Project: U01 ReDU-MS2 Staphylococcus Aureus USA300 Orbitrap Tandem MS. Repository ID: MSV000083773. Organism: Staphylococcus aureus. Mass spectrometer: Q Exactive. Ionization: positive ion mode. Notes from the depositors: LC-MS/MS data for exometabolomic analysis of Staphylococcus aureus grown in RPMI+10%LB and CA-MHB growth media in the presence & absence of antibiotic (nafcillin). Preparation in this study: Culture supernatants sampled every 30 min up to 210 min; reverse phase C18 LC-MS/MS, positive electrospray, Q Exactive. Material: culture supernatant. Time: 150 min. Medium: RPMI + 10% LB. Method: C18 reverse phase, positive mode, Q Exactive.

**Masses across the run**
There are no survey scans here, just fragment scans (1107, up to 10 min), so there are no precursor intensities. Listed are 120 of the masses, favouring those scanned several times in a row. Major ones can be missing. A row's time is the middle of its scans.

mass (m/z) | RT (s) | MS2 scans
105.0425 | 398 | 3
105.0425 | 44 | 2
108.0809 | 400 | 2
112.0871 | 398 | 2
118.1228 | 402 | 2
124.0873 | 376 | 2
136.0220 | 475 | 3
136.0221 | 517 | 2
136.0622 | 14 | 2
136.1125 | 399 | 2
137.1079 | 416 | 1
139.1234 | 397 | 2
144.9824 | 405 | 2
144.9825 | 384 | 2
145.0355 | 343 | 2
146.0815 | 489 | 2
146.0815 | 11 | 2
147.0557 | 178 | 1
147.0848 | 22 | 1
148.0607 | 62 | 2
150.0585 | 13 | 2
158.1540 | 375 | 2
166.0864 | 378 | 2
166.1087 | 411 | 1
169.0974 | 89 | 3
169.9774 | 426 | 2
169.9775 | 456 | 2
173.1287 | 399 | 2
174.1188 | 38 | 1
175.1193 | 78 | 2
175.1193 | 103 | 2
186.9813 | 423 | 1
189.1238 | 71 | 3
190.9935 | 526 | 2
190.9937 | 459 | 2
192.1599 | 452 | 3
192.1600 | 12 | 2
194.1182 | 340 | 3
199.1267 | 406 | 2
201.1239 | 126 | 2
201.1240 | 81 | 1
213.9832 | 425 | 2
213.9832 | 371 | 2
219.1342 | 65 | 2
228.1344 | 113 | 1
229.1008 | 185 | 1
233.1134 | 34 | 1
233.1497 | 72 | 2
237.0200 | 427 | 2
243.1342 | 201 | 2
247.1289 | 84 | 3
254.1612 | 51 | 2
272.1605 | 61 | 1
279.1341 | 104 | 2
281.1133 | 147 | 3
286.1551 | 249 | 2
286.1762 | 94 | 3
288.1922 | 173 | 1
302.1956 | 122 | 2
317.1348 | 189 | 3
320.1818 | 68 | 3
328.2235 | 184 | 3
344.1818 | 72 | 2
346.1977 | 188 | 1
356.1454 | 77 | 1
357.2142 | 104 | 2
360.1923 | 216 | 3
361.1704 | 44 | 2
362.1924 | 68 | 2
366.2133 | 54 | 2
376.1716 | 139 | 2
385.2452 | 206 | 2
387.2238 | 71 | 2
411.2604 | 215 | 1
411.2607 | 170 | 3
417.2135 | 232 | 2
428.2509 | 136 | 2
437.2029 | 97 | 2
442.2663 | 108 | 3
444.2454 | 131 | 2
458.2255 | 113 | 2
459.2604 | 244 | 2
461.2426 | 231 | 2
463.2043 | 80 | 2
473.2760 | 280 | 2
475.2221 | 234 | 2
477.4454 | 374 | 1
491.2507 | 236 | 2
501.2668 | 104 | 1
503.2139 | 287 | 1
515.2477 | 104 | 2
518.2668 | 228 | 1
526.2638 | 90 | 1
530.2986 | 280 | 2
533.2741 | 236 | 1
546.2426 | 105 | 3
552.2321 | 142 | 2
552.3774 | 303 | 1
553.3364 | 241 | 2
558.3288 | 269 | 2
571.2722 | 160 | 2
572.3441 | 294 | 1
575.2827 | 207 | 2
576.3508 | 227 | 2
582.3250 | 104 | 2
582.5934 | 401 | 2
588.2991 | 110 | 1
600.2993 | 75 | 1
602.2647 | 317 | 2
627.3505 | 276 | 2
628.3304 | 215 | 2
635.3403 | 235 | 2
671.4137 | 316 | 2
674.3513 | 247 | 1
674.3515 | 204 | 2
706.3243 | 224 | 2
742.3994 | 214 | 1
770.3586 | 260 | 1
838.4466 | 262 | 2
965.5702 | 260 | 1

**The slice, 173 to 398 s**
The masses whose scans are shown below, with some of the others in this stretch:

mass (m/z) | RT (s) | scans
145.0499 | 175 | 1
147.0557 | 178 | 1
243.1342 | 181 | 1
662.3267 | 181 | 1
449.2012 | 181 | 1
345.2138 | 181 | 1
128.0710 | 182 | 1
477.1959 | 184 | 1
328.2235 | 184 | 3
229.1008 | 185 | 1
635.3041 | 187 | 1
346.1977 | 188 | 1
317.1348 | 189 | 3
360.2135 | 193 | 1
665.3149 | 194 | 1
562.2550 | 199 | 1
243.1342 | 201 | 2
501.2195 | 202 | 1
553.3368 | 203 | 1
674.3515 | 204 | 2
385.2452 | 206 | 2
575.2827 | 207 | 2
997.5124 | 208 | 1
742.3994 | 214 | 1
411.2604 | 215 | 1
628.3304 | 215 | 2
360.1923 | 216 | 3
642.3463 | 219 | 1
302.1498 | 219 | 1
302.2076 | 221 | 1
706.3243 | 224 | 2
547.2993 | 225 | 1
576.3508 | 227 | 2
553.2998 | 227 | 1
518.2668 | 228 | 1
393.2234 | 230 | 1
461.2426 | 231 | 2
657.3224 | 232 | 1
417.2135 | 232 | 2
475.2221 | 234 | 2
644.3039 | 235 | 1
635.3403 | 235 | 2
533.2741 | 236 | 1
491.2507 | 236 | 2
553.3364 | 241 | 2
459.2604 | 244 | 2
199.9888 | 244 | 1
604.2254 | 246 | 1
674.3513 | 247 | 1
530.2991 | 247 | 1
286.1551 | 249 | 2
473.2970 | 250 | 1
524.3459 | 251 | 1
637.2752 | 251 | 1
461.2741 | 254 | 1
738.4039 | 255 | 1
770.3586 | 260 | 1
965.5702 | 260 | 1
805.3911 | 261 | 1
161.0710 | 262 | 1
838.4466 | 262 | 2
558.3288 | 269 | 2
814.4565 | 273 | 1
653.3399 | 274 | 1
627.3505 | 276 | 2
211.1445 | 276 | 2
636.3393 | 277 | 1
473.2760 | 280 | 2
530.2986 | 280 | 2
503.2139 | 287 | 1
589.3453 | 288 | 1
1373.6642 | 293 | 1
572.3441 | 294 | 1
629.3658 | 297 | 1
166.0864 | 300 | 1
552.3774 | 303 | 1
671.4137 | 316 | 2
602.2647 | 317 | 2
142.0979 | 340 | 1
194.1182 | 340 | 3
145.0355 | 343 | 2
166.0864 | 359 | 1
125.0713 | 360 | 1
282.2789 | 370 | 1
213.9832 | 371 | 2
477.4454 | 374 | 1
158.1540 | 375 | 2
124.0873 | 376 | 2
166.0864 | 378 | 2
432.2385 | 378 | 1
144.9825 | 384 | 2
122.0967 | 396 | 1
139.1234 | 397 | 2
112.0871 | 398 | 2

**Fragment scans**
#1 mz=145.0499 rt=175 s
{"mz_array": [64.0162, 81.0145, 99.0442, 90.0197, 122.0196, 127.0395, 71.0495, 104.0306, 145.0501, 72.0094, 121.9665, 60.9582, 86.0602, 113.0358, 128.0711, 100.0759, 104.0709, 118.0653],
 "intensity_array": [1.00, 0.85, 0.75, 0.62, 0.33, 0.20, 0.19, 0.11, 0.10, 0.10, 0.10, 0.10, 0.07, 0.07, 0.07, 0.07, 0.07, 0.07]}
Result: The ion is C6H9O4+.
Peak assignments: 145.0501: C6H9O4+ precursor; 127.0395: C6H7O3+ (H2O lost); 99.0442: C5H7O2+ (CH2O2 lost); 71.0495: C4H7O+ (C2H2O3 lost)

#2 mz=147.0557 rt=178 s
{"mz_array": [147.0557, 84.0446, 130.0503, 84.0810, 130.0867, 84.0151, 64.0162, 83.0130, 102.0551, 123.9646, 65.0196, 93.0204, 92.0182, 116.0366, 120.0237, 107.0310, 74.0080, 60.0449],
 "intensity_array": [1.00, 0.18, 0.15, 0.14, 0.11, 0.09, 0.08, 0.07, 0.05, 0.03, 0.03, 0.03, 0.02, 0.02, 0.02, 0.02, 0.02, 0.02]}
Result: Small ions: 84.0810 C5H10N+. Possible markers: 84.0810 (lysine or pipecolate immonium). No confident formula. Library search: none.

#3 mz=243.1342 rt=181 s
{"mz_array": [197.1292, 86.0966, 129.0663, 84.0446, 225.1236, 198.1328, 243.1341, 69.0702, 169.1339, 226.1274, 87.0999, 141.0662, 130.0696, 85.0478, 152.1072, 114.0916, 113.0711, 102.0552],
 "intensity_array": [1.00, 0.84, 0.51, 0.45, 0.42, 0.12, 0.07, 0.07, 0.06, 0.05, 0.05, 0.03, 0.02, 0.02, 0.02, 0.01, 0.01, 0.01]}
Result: The ion is C11H19N2O4+.
Peak assignments: 243.1341: C11H19N2O4+ precursor; 225.1236: C11H17N2O3+ (H2O lost); 197.1292: C10H17N2O2+ (CH2O2 lost); 169.1339: C9H17N2O+ (C2H2O3 lost); 129.0663: C5H9N2O2+ (C6H10O2 lost); 86.0966: C5H12N+ (C6H7NO4 lost); 84.0446: C4H6NO+ (C7H13NO3 lost); 69.0702: C5H9+ (C6H10N2O4 lost)

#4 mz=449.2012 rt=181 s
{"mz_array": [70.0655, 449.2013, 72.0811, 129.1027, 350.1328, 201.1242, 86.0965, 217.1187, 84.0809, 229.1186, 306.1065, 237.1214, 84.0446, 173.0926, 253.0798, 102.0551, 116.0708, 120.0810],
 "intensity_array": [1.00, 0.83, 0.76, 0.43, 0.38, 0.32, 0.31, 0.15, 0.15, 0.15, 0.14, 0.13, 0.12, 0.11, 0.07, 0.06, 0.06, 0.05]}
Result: Small ions: 173.0926 C7H13N2O3+, 129.1027 C6H13N2O+, 120.0810 C8H10N+, 116.0708 C5H10NO2+, 102.0551 C4H8NO2+, 86.0965 C5H12N+, 84.0809 C5H10N+, 84.0446 C4H6NO+, 72.0811 C4H10N+, 70.0655 C4H8N+. Possible markers: 86.0965 (leucine or isoleucine immonium), 84.0809 (lysine or pipecolate immonium), 70.0655 (proline immonium). Tentative formulas, best first: C19H30N4NaO7+, score 0.11. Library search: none.

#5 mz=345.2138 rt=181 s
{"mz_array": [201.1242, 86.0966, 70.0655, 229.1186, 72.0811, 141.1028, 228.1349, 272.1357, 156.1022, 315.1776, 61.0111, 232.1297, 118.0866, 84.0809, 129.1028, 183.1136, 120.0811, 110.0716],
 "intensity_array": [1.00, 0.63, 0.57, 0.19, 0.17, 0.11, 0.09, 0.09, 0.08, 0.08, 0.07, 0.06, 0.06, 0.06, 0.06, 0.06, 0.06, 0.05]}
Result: Likely formula C15H28N4O5 ([M+H]+, ion C15H29N4O5+).
Peak assignments: 232.1297: C9H18N3O4+ (C6H11NO lost); 229.1186: C10H17N2O4+ (C5H12N2O lost); 228.1349: C10H18N3O3+ (C5H11NO2 lost); 201.1242: C9H17N2O3+ (C6H12N2O2 lost); 183.1136: C9H15N2O2+ (C6H14N2O3 lost); 156.1022: C8H14NO2+ (C7H15N3O3 lost); 141.1028: C7H13N2O+; 129.1028: C6H13N2O+; 120.0811: C8H10N+; 118.0866: C5H12NO2+; 110.0716: C5H8N3+; 86.0966: C5H12N+; 84.0809: C5H10N+; 72.0811: C4H10N+; 70.0655: C4H8N+
Candidates for C15H28N4O5 [M+H]+, with the chance of each: Ile-Asn-Val, CCC(C)C(N)C(=O)NC(CC(N)=O)C(=O)NC(C(=O)O)C(C)C: 15%; Leu-Asn-Val, CC(C)CC(N)C(=O)NC(CC(N)=O)C(=O)NC(C(=O)O)C(C)C: 11%; CC(C)CC(N)C(=O)NC(CC(=O)O)C(=O)NC(C(N)=O)C(C)C (in silico): 3%; other: 71%

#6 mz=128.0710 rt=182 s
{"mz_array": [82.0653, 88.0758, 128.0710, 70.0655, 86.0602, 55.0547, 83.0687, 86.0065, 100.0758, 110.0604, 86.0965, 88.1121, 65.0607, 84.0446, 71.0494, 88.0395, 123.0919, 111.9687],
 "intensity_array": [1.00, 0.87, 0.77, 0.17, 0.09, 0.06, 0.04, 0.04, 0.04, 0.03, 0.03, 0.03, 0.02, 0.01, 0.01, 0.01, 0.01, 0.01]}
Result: Likely formula C6H9NO2 ([M+H]+, ion C6H10NO2+).
Peak assignments: 128.0710: C6H10NO2+ precursor; 86.0602: C4H8NO+ (C2H2O lost); 82.0653: C5H8N+ (CH2O2 lost); 70.0655: C4H8N+ (C2H2O2 lost); 55.0547: C4H7+ (C2H3NO2 lost)
Candidates for C6H9NO2 [M+H]+, with the chance of each: 2,3,4,5-tetrahydropyridine-2-carboxylic acid, O=C(O)C1CCCC=N1: 11%; 4-methyl-2,3-dihydro-1H-pyrrole-2-carboxylic acid, CC1=CNC(C(=O)O)C1: 6%; other: 83%

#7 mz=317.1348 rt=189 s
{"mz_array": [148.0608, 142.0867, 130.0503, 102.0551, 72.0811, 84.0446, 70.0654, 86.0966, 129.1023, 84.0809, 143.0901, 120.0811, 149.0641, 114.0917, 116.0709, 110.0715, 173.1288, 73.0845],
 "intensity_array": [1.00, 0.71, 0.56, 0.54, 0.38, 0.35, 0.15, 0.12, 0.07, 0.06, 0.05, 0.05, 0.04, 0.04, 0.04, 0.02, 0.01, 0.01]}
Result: Likely formula C13H20N2O7 ([M+H]+, ion C13H21N2O7+).
Peak assignments: 148.0608: C5H10NO4+ (C8H11NO3 lost); 142.0867: C7H12NO2+ (C6H9NO5 lost); 130.0503: C5H8NO3+ (C8H13NO4 lost); 129.1023: C6H13N2O+ (C7H8O6 lost); 120.0811: C8H10N+ (C5H11NO7 lost); 102.0551: C4H8NO2+; 86.0966: C5H12N+; 84.0809: C5H10N+; 84.0446: C4H6NO+; 72.0811: C4H10N+; 70.0654: C4H8N+
Candidates for C13H20N2O7 [M+H]+, with the chance of each: CC(=O)C(=O)NC(C(=O)NC(CCC(=O)O)C(=O)O)C(C)C (in silico): 12%; other: 88%

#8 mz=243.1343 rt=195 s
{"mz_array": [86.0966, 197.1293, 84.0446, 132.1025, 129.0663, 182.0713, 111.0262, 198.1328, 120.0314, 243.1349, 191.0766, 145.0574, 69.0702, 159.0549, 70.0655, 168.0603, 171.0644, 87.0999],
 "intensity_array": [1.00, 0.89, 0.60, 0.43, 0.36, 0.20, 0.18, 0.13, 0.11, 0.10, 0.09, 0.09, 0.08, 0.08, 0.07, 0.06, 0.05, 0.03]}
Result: Level 3: related to the [M+H]+ ion of Pyroglutamylvaline, CC(C)C(NC(=O)C1CCC(=O)N1)C(=O)O, with +CH2 (+14.0157 Da). That gives C11H18N2O4 ([M+H]+). The link is tentative.
Peak assignments: 243.1349: C11H19N2O4+ precursor; 197.1293: C10H17N2O2+ (CH2O2 lost); 132.1025: C6H14NO2+ (C5H5NO2 lost); 129.0663: C5H9N2O2+ (C6H10O2 lost); 86.0966: C5H12N+ (C6H7NO4 lost); 84.0446: C4H6NO+ (C7H13NO3 lost); 70.0655: C4H8N+ (C7H11NO4 lost); 69.0702: C5H9+ (C6H10N2O4 lost)

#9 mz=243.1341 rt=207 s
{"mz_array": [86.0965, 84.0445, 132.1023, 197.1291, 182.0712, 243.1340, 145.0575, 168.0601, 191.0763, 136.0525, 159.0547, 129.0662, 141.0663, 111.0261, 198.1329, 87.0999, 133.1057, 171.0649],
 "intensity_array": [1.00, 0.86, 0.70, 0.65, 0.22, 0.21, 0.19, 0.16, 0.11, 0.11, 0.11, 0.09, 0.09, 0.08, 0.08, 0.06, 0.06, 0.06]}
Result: Likely formula C11H18N2O4 ([M+H]+, ion C11H19N2O4+).
Peak assignments: 243.1340: C11H19N2O4+ precursor; 197.1291: C10H17N2O2+ (CH2O2 lost); 171.0649: C8H11O4+ (C3H8N2 lost); 159.0547: C9H7N2O+; 141.0663: C6H9N2O2+ (C5H10O2 lost); 136.0525: C8H8O2+•; 132.1023: C6H14NO2+ (C5H5NO2 lost); 129.0662: C5H9N2O2+ (C6H10O2 lost); 86.0965: C5H12N+ (C6H7NO4 lost); 84.0445: C4H6NO+ (C7H13NO3 lost)
Candidates for C11H18N2O4 [M+H]+, with the chance of each: 3-(5-butan-2-yl-3,6-dioxopiperazin-2-yl)propanoic acid, CCC(C)C1NC(=O)C(CCC(=O)O)NC1=O: 7%; PyroglutamylIsoleucine, CCC(C)C(NC(=O)C1CCC(=O)N1)C(=O)O: 6%; Pyroglutamylleucine, CC(C)CC(NC(=O)C1CCC(=O)N1)C(=O)O: 5%; other: 82%

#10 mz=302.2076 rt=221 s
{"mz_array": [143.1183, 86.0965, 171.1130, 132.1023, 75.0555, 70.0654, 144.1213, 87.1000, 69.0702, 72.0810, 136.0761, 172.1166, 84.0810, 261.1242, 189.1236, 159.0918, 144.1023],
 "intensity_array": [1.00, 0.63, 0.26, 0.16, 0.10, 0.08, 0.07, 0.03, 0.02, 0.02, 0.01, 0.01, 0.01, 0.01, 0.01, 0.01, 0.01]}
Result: Likely formula C14H27N3O4 ([M+H]+, ion C14H28N3O4+).
Peak assignments: 171.1130: C8H15N2O2+ (C6H13NO2 lost); 143.1183: C7H15N2O+ (C7H13NO3 lost); 132.1023: C6H14NO2+ (C8H14N2O2 lost); 86.0965: C5H12N+; 75.0555: C2H7N2O+; 70.0654: C4H8N+
Candidates for C14H27N3O4 [M+H]+, with the chance of each: Gly-Ile-Ile, CCC(C)C(NC(=O)C(NC(=O)CN)C(C)CC)C(=O)O: 17%; Gly-Leu-Ile, CCC(C)C(NC(=O)C(CC(C)C)NC(=O)CN)C(=O)O: 5%; Gly-Ile-Leu, CCC(C)C(NC(=O)CN)C(=O)NC(CC(C)C)C(=O)O: 4%; other: 74%

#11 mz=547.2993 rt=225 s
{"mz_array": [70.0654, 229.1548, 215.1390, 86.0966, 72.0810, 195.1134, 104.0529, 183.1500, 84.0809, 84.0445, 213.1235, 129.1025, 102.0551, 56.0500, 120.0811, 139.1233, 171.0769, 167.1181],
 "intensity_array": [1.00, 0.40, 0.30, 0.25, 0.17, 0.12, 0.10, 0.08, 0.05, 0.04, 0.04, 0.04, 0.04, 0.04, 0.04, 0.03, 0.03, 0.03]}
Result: Small ions: 86.0966 C5H12N+, 72.0810 C4H10N+, 70.0654 C4H8N+. Possible markers: 86.0966 (leucine or isoleucine immonium), 70.0654 (proline immonium). Tentative formulas, best first: C27H44N2NaO8+, score 0.26. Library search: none.

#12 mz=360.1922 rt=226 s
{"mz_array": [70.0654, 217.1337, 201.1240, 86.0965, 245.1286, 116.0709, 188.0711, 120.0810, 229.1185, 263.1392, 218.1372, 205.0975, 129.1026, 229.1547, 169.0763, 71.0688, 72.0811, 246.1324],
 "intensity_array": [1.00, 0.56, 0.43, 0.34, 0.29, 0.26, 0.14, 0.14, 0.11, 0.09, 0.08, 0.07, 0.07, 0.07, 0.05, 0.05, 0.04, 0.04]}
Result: Likely Pro-Phe-Pro, O=C(NC(Cc1ccccc1)C(=O)N1CCCC1C(=O)O)C1CCCN1 or a close isomer (C19H25N3O4, [M+H]+).
Peak assignments: 263.1392: C14H19N2O3+ (C5H7NO lost); 245.1286: C14H17N2O2+ (C5H9NO2 lost); 229.1547: C11H21N2O3+ (C8H5NO lost); 229.1185: C10H17N2O4+ (C9H9N lost); 217.1337: C13H17N2O+ (C6H9NO3 lost); 205.0975: C11H13N2O2+ (C8H13NO2 lost); 201.1240: C9H17N2O3+ (C10H9NO lost); 188.0711: C11H10NO2+ (C8H16N2O2 lost); 169.0763: C11H9N2+ (C8H17NO4 lost); 129.1026: C6H13N2O+; 120.0810: C8H10N+; 116.0709: C5H10NO2+; 86.0965: C5H12N+; 72.0811: C4H10N+; 70.0654: C4H8N+

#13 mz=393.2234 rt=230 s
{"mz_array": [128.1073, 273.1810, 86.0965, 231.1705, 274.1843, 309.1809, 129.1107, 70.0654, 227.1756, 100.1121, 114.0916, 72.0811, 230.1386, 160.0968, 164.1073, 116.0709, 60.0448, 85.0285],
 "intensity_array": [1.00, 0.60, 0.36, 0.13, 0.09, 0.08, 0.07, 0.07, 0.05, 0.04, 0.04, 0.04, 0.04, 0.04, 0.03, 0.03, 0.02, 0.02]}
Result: Likely formula C17H32N2O8 ([M+H]+, ion C17H33N2O8+).
Peak assignments: 309.1809: C16H25N2O4+; 273.1810: C13H25N2O4+ (C4H8O4 lost); 231.1705: C11H23N2O3+ (C6H10O5 lost); 227.1756: C12H23N2O2+ (C5H10O6 lost); 128.1073: C7H14NO+; 114.0916: C6H12NO+; 100.1121: C6H14N+; 86.0965: C5H12N+; 72.0811: C4H10N+; 70.0654: C4H8N+

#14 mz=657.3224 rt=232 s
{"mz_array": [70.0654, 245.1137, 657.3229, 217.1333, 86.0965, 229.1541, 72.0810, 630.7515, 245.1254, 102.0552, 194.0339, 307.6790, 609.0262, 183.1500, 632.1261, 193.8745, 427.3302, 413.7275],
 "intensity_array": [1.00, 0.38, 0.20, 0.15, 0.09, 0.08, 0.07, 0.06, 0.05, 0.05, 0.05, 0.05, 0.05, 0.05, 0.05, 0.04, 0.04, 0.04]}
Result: Likely formula C30H46N6O9 ([M+Na]+, ion C30H46N6NaO9+). This ion alone may not settle the call.
Peak assignments: 657.3229: C30H46N6NaO9+ precursor; 245.1254: C9H17N4O4+; 245.1137: C10H17N2O5+; 217.1333: C13H17N2O+; 183.1500: C10H19N2O+; 102.0552: C4H8NO2+; 86.0965: C5H12N+; 72.0810: C4H10N+; 70.0654: C4H8N+

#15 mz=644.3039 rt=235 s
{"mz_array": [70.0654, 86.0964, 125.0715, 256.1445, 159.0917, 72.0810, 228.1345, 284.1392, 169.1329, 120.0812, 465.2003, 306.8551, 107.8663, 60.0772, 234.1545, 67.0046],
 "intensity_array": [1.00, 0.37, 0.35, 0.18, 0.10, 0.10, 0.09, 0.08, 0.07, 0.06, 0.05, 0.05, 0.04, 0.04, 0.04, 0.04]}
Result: Likely formula C30H41N7O9 ([M+H]+, ion C30H42N7O9+). A better scan would help confirm this.
Peak assignments: 284.1392: C16H18N3O2+; 256.1445: C15H18N3O+; 228.1345: C10H18N3O3+; 159.0917: C10H11N2+; 125.0715: C6H9N2O+; 120.0812: C8H10N+; 86.0964: C5H12N+; 72.0810: C4H10N+; 70.0654: C4H8N+
Candidates for C30H41N7O9 [M+H]+, with the chance of each: CC(C)C(NC(=O)C(CCC(N)=O)NC(=O)C(CC(=O)O)NC(=O)C(Cc1c[nH]c2ccccc12)NC(=O)C1CCCN1)C(=O)O (in silico): 16%; other: 84%

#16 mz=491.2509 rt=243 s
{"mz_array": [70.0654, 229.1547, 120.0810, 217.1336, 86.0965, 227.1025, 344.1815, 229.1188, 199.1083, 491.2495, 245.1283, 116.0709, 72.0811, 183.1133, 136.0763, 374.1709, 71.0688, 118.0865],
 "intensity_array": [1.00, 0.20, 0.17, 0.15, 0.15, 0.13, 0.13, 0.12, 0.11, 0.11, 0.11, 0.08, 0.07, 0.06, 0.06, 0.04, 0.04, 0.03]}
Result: Likely formula C24H34N4O7 ([M+H]+, ion C24H35N4O7+). Likely class: Polypeptides. A better scan would help confirm this.
Peak assignments: 491.2495: C24H35N4O7+ precursor; 374.1709: C19H24N3O5+ (C5H11NO2 lost); 344.1815: C15H26N3O6+ (C9H9NO lost); 245.1283: C14H17N2O2+; 229.1547: C11H21N2O3+; 229.1188: C10H17N2O4+; 227.1025: C10H15N2O4+; 217.1336: C13H17N2O+; 199.1083: C9H15N2O3+; 183.1133: C9H15N2O2+; 136.0763: C8H10NO+; 120.0810: C8H10N+; 116.0709: C5H10NO2+; 86.0965: C5H12N+; 72.0811: C4H10N+; 70.0654: C4H8N+
Candidates for C24H34N4O7 [M+H]+, with the chance of each: CC(C)C(NC(=O)C(CCC(=O)O)NC(=O)C1CCCN1C(=O)C(N)Cc1ccccc1)C(=O)O (in silico): 18%; other: 82%

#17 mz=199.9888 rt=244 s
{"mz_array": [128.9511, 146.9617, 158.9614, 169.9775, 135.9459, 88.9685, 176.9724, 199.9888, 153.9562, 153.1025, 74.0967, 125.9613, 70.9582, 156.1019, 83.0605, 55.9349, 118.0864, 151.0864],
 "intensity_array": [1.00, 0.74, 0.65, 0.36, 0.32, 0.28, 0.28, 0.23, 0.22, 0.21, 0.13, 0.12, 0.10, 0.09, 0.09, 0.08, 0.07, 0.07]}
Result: Reads as inorganic or metal-containing ion.

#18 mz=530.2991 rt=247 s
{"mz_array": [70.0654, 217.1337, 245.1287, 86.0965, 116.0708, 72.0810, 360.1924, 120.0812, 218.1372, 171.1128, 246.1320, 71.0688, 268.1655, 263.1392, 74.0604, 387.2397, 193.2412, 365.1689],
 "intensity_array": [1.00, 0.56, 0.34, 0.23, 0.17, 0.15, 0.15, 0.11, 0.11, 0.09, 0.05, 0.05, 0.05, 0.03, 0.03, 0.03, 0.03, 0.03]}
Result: Likely formula C27H39N5O6 ([M+H]+, ion C27H40N5O6+).
Peak assignments: 360.1924: C19H26N3O4+ (C8H14N2O2 lost); 268.1655: C13H22N3O3+; 245.1287: C14H17N2O2+; 217.1337: C13H17N2O+; 171.1128: C8H15N2O2+; 120.0812: C8H10N+; 116.0708: C5H10NO2+; 86.0965: C5H12N+; 72.0810: C4H10N+; 70.0654: C4H8N+

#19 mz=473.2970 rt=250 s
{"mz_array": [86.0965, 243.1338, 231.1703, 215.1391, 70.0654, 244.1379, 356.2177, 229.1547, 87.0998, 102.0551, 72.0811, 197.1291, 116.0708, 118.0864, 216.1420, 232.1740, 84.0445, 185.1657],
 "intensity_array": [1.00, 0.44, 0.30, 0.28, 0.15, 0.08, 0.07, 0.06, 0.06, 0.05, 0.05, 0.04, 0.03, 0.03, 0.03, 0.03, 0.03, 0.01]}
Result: Likely formula C22H40N4O7 ([M+H]+, ion C22H41N4O7+).
Peak assignments: 356.2177: C17H30N3O5+ (C5H11NO2 lost); 243.1338: C11H19N2O4+; 231.1703: C11H23N2O3+; 229.1547: C11H21N2O3+; 215.1391: C10H19N2O3+; 197.1291: C10H17N2O2+; 102.0551: C4H8NO2+; 86.0965: C5H12N+; 72.0811: C4H10N+; 70.0654: C4H8N+

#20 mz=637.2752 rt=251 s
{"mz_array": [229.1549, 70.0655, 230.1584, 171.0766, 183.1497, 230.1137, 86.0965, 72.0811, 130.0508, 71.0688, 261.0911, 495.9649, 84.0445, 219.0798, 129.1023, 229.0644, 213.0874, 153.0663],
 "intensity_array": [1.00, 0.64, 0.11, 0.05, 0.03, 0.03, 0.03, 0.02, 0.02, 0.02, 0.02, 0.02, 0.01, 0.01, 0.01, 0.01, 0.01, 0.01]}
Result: Small ions: 171.0766 C7H11N2O3+, 70.0655 C4H8N+. Possible markers: 70.0655 (proline immonium). No confident formula. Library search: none.

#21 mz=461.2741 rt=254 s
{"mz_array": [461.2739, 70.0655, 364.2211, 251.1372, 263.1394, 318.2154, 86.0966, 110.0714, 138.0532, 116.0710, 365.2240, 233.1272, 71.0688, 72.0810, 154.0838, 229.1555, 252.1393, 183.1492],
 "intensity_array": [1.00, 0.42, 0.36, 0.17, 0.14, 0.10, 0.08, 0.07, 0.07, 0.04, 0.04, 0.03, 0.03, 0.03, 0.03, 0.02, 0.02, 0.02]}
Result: Likely formula C22H38N4O5 ([M+Na]+, ion C22H38N4NaO5+).
Peak assignments: 461.2739: C22H38N4NaO5+ precursor; 364.2211: C17H31N3NaO4+ (C5H7NO lost); 318.2154: C16H29N3NaO2+ (C6H9NO3 lost); 263.1394: C14H19N2O3+ (C8H19N2NaO2 lost); 251.1372: C11H20N2NaO3+; 233.1272: C11H18N2NaO2+; 229.1555: C11H21N2O3+; 183.1492: C10H19N2O+; 154.0838: C6H13NNaO2+; 138.0532: C5H9NNaO2+; 116.0710: C5H10NO2+; 110.0714: C5H8N3+; 86.0966: C5H12N+; 72.0810: C4H10N+; 70.0655: C4H8N+

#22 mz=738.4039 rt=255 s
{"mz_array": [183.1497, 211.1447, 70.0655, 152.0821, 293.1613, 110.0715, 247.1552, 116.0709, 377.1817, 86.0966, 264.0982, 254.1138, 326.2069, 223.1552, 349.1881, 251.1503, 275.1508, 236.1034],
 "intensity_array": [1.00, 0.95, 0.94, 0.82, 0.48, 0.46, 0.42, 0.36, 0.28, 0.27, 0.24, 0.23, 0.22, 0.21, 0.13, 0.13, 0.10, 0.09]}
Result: Likely formula C34H55N7O11 ([M+H]+, ion C34H56N7O11+).
Peak assignments: 349.1881: C17H25N4O4+; 275.1508: C14H19N4O2+; 264.0982: C12H14N3O4+; 254.1138: C11H16N3O4+; 236.1034: C11H14N3O3+; 211.1447: C11H19N2O2+; 183.1497: C10H19N2O+; 152.0821: C7H10N3O+; 116.0709: C5H10NO2+; 110.0715: C5H8N3+; 86.0966: C5H12N+; 70.0655: C4H8N+
Candidates for C34H55N7O11 [M+H]+, with the chance of each: CC(C)CC(NC(=O)C1CCCN1C(=O)C(CC(C)C)NC(=O)C(Cc1cnc[nH]1)NCC(=O)C(O)C(O)C(O)CO)C(=O)N1CCCC1C(=O)O (in silico): 13%; other: 87%

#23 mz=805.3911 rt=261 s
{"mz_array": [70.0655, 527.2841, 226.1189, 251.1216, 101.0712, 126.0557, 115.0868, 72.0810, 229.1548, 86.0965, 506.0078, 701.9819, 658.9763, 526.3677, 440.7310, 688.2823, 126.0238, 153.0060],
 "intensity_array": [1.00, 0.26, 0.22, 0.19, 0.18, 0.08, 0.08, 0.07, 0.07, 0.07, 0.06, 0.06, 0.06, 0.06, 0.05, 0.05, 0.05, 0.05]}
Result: Likely formula C37H56N8O10S ([M+H]+, ion C37H57N8O10S+).
Peak assignments: 229.1548: C11H21N2O3+; 226.1189: C10H16N3O3+; 126.0557: C6H8NO2+; 115.0868: C5H11N2O+; 101.0712: C4H9N2O+; 86.0965: C5H12N+; 72.0810: C4H10N+; 70.0655: C4H8N+
Candidates for C37H56N8O10S [M+H]+, with the chance of each: CSCCC(N)C(=O)NC(Cc1ccccc1)C(=O)N1CCCC1C(=O)N1CCCC1C(=O)NC(CCC(N)=O)C(=O)NC(CO)C(=O)NC(C(=O)O)C(C)C (in silico): 19%; other: 81%

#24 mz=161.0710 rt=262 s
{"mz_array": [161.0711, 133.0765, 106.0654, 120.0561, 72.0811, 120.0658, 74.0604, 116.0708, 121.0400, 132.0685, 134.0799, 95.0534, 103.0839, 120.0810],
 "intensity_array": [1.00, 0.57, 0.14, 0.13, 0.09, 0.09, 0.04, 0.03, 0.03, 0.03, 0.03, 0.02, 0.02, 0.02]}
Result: Likely formula C9H8N2O ([M+H]+, ion C9H9N2O+). This spectrum alone may not be enough to confirm it.
Peak assignments: 161.0711: C9H9N2O+ precursor; 133.0765: C8H9N2+ (CO lost); 121.0400: C6H5N2O+ (C3H4 lost); 106.0654: C7H8N+ (C2HNO lost)
Candidates for C9H8N2O [M+H]+, with the chance of each: N-(1H-indol-3-yl)formamide, O=CNc1c[nH]c2ccccc12: 14%; 4-(1,3-oxazol-5-yl)aniline, Nc1ccc(-c2cnco2)cc1: 3%; other: 83%

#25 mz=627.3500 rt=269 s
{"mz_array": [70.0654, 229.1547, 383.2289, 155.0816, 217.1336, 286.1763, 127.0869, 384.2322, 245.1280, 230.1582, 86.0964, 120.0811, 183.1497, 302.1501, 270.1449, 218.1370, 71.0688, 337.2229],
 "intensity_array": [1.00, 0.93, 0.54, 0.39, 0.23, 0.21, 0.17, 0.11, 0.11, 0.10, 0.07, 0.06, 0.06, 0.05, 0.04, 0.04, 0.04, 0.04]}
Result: Likely Isoleucine, L-prolyl-phenylalanyl-prolylglycyl-prolyl-, CCC(C)C(NC(=O)C1CCCN1C(=O)CNC(=O)C1CCCN1C(=O)C(Cc1ccccc1)NC(=O)C1CCCN1)C(=O)O or a close isomer (C32H46N6O7, [M+H]+).
Peak assignments: 383.2289: C18H31N4O5+; 302.1501: C16H20N3O3+; 286.1763: C13H24N3O4+; 245.1280: C14H17N2O2+; 229.1547: C11H21N2O3+; 217.1336: C13H17N2O+; 183.1497: C10H19N2O+; 155.0816: C7H11N2O2+; 127.0869: C6H11N2O+; 120.0811: C8H10N+; 86.0964: C5H12N+; 70.0654: C4H8N+

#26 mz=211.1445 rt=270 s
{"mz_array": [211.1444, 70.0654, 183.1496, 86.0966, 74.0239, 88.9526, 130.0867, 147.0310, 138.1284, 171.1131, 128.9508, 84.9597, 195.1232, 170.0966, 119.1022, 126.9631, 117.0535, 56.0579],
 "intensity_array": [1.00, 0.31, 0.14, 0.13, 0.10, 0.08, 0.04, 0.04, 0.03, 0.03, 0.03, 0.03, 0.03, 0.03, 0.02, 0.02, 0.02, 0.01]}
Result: Tentatively Cyclo(proline-leucine), CC(C)CC1NC(=O)C2CCCN2C1=O or a related isomer (C11H18N2O2, [M+H]+).
Peak assignments: 211.1444: C11H19N2O2+ precursor; 183.1496: C10H19N2O+ (CO lost); 171.1131: C8H15N2O2+ (C3H4 lost); 138.1284: C9H16N+ (C2H3NO2 lost); 130.0867: C6H12NO2+ (C5H7N lost); 86.0966: C5H12N+ (C6H7NO2 lost); 74.0239: C2H4NO2+ (C9H15N lost); 70.0654: C4H8N+ (C7H11NO2 lost)
Candidates for C11H18N2O2 [M+H]+, with the chance of each: Cyclo(proline-leucine), CC(C)CC1NC(=O)C2CCCN2C1=O: 47%; other: 53%

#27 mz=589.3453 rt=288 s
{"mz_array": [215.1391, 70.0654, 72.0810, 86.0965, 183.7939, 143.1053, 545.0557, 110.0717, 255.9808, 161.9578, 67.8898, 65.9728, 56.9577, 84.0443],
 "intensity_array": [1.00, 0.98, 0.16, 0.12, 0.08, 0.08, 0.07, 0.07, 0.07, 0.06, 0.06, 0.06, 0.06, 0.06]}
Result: Ion formula probably C27H49N4O10+.
Peak assignments: 215.1391: C10H19N2O3+; 110.0717: C5H8N3+; 86.0965: C5H12N+; 84.0443: C4H6NO+; 72.0810: C4H10N+; 70.0654: C4H8N+

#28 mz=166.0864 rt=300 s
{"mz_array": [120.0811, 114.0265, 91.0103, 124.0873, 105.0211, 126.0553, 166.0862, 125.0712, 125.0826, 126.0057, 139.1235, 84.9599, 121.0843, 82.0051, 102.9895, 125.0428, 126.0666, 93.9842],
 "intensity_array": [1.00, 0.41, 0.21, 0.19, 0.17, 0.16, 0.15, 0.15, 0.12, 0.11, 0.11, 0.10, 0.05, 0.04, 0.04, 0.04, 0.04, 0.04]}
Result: Likely formula C9H11NO2 ([M+H]+, ion C9H12NO2+).

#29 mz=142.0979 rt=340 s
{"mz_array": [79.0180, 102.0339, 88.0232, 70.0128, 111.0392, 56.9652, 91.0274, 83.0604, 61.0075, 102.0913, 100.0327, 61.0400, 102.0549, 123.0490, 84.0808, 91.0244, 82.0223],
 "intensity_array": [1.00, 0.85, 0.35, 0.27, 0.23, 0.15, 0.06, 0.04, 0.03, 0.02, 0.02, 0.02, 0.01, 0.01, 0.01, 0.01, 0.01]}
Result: Ion formula probably C6H12N3O+. This spectrum alone may not be enough to confirm it. Much of the strong signal is not assigned to this ion.

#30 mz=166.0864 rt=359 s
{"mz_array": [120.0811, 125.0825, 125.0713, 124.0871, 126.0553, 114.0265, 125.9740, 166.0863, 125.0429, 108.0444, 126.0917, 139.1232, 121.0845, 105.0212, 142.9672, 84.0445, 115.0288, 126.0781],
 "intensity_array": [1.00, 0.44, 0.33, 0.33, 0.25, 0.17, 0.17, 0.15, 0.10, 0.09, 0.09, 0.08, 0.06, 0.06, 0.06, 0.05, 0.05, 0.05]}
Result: Likely formula C9H11NO2 ([M+H]+, ion C9H12NO2+).

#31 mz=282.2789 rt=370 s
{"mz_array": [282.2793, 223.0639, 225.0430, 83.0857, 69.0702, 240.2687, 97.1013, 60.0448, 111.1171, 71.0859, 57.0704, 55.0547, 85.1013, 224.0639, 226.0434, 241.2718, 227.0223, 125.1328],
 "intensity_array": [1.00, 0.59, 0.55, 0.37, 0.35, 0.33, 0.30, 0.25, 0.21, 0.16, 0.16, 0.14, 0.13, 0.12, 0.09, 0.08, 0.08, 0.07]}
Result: The ion is C18H36NO+.
Peak assignments: 282.2793: C18H36NO+ precursor; 240.2687: C16H34N+ (C2H2O lost); 125.1328: C9H17+ (C9H19NO lost); 111.1171: C8H15+ (C10H21NO lost); 97.1013: C7H13+ (C11H23NO lost); 85.1013: C6H13+ (C12H23NO lost); 83.0857: C6H11+ (C12H25NO lost); 71.0859: C5H11+; 69.0702: C5H9+; 60.0448: C2H6NO+; 57.0704: C4H9+; 55.0547: C4H7+
Candidates, with the chance of each: N-[(E)-hexadec-2-enyl]acetamide, CCCCCCCCCCCCCC=CCNC(C)=O as [M+H]+: 28%; N-[(2S,3R)-3-hydroxyhexadecan-2-yl]acetamide, CCCCCCCCCCCCCC(O)C(C)NC(C)=O as [M+H-H2O]+: 4%; other: 68%

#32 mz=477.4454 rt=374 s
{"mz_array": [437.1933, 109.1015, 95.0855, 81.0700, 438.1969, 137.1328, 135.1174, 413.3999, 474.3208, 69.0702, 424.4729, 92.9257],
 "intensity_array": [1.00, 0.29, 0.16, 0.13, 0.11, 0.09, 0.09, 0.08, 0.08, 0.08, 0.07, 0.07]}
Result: Small ions: 137.1328 C10H17+, 135.1174 C10H15+, 109.1015 C8H13+, 95.0855 C7H11+, 81.0700 C6H9+, 69.0702 C5H9+. No confident formula. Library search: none.

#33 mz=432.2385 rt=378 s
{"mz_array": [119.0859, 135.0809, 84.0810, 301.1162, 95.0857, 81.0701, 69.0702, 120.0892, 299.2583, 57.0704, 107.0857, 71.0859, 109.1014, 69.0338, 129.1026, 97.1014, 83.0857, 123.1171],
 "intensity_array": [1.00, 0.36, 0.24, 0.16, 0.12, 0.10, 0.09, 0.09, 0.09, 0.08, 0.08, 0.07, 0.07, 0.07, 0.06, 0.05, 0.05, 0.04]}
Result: Ion formula probably C24H34NO6+. A better scan would help confirm this.
Peak assignments: 135.0809: C9H11O+; 123.1171: C9H15+; 119.0859: C9H11+; 109.1014: C8H13+; 107.0857: C8H11+; 97.1014: C7H13+; 95.0857: C7H11+; 83.0857: C6H11+; 81.0701: C6H9+; 71.0859: C5H11+; 69.0702: C5H9+; 69.0338: C4H5O+; 57.0704: C4H9+

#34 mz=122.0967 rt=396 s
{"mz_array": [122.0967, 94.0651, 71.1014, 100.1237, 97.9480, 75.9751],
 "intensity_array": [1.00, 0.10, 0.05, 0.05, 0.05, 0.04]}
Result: Likely formula C8H11N ([M+H]+, ion C8H12N+).

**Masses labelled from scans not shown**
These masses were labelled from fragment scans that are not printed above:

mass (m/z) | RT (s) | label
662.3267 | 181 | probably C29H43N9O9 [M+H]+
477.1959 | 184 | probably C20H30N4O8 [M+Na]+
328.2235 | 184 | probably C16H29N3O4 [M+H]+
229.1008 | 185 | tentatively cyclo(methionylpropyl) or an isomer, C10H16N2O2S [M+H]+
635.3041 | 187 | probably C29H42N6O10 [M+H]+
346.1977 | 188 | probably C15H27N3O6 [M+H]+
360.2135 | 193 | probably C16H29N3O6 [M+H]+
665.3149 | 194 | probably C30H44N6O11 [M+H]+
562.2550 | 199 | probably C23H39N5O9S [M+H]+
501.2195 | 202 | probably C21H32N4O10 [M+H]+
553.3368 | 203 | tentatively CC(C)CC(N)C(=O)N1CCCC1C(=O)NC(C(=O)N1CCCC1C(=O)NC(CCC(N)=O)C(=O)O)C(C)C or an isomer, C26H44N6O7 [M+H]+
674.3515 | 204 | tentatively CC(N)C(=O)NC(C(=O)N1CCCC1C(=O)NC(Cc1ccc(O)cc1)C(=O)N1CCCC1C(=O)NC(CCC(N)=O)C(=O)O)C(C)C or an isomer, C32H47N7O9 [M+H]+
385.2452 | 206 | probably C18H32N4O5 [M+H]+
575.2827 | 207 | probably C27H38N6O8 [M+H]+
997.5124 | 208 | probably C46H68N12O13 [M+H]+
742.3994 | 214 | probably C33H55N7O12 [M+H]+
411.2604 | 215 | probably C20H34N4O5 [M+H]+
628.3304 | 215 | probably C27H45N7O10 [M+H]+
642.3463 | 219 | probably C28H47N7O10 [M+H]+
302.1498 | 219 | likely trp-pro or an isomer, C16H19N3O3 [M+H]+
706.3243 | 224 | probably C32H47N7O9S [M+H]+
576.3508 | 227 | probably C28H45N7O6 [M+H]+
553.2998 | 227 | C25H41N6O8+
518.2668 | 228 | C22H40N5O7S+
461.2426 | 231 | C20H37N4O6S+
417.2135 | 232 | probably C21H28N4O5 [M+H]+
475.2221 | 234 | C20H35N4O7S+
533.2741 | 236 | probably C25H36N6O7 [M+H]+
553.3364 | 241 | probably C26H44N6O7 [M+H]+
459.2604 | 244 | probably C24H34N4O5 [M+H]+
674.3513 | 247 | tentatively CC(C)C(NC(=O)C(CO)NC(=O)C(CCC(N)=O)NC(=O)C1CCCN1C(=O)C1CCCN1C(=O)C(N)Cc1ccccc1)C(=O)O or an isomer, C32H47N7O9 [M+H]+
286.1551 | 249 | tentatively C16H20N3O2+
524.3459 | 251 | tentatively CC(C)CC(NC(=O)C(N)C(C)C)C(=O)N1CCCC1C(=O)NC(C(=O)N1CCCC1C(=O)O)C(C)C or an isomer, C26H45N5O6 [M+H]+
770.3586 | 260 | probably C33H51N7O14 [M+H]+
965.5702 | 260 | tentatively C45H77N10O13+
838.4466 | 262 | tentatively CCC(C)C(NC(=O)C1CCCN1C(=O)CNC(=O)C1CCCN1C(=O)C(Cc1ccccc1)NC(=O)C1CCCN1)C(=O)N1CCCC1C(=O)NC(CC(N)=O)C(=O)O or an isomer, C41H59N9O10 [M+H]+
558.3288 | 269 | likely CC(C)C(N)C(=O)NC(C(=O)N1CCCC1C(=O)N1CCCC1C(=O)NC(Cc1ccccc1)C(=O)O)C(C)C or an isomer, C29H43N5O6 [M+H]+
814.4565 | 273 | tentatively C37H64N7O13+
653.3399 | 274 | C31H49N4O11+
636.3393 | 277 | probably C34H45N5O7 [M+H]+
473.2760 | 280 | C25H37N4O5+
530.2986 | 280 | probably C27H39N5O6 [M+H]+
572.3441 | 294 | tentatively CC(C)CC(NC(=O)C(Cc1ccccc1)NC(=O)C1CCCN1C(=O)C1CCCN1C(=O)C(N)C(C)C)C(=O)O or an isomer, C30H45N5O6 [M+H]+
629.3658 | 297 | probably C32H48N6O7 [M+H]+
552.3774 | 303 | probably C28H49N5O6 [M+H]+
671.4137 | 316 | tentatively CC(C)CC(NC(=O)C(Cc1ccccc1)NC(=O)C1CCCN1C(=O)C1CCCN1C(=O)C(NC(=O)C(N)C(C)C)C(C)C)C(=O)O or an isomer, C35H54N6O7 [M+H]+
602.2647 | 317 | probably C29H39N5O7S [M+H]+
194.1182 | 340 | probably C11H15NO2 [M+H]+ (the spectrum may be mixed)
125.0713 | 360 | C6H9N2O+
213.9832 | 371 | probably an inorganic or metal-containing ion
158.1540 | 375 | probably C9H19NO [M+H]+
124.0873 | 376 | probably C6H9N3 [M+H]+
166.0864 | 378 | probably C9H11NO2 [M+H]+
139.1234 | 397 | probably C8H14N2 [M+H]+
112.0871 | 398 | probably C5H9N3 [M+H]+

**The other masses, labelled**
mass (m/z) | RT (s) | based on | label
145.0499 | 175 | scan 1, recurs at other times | C6H9O4+ (perhaps background, or a peak's tail)
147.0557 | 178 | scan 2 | unassigned
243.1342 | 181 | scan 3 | C11H19N2O4+
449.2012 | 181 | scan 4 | unassigned
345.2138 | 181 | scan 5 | probably C15H28N4O5 [M+H]+
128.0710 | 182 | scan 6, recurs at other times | probably C6H9NO2 [M+H]+ (perhaps background, or a peak's tail)
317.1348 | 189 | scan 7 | probably C13H20N2O7 [M+H]+
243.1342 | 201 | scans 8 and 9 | probably C11H18N2O4 [M+H]+
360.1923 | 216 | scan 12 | likely Pro-Phe-Pro or an isomer, C19H25N3O4 [M+H]+
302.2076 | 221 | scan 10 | probably C14H27N3O4 [M+H]+
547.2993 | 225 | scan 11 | unassigned
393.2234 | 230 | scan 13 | probably C17H32N2O8 [M+H]+
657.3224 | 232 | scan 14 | probably C30H46N6O9 [M+Na]+
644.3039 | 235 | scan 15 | probably C30H41N7O9 [M+H]+
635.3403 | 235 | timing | probably [M+H]+ of the molecule that gives 657.3224 (C30H46N6O9)
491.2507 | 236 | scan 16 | probably C24H34N4O7 [M+H]+
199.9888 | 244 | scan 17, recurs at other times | probably an inorganic or metal-containing ion (perhaps background, or a peak's tail)
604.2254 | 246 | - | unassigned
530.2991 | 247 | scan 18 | probably C27H39N5O6 [M+H]+
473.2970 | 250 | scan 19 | probably C22H40N4O7 [M+H]+
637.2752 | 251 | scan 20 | unassigned
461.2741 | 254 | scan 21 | probably C22H38N4O5 [M+Na]+
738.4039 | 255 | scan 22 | probably C34H55N7O11 [M+H]+
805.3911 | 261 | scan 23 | probably C37H56N8O10S [M+H]+
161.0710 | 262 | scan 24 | probably C9H8N2O [M+H]+
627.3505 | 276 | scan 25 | likely Isoleucine, L-prolyl-phenylalanyl-prolylglycyl-prolyl- or an isomer, C32H46N6O7 [M+H]+
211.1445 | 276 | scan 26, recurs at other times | tentatively Cyclo(proline-leucine) or an isomer, C11H18N2O2 [M+H]+ (perhaps background, or a peak's tail)
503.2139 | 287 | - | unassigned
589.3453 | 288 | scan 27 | tentatively C27H49N4O10+
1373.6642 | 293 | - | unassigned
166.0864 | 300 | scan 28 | probably C9H11NO2 [M+H]+
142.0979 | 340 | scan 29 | tentatively C6H12N3O+ (the spectrum may be mixed)
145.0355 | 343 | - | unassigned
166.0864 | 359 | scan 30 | probably C9H11NO2 [M+H]+
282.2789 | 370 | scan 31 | C18H36NO+
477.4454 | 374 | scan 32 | unassigned
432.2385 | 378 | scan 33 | tentatively C24H34NO6+
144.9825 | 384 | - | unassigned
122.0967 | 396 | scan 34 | probably C8H11N [M+H]+

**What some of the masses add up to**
- At 232 s, 2 masses probably come from one molecule, C30H46N6O9: 657.3224 [M+Na]+ and 635.3403 [M+H]+.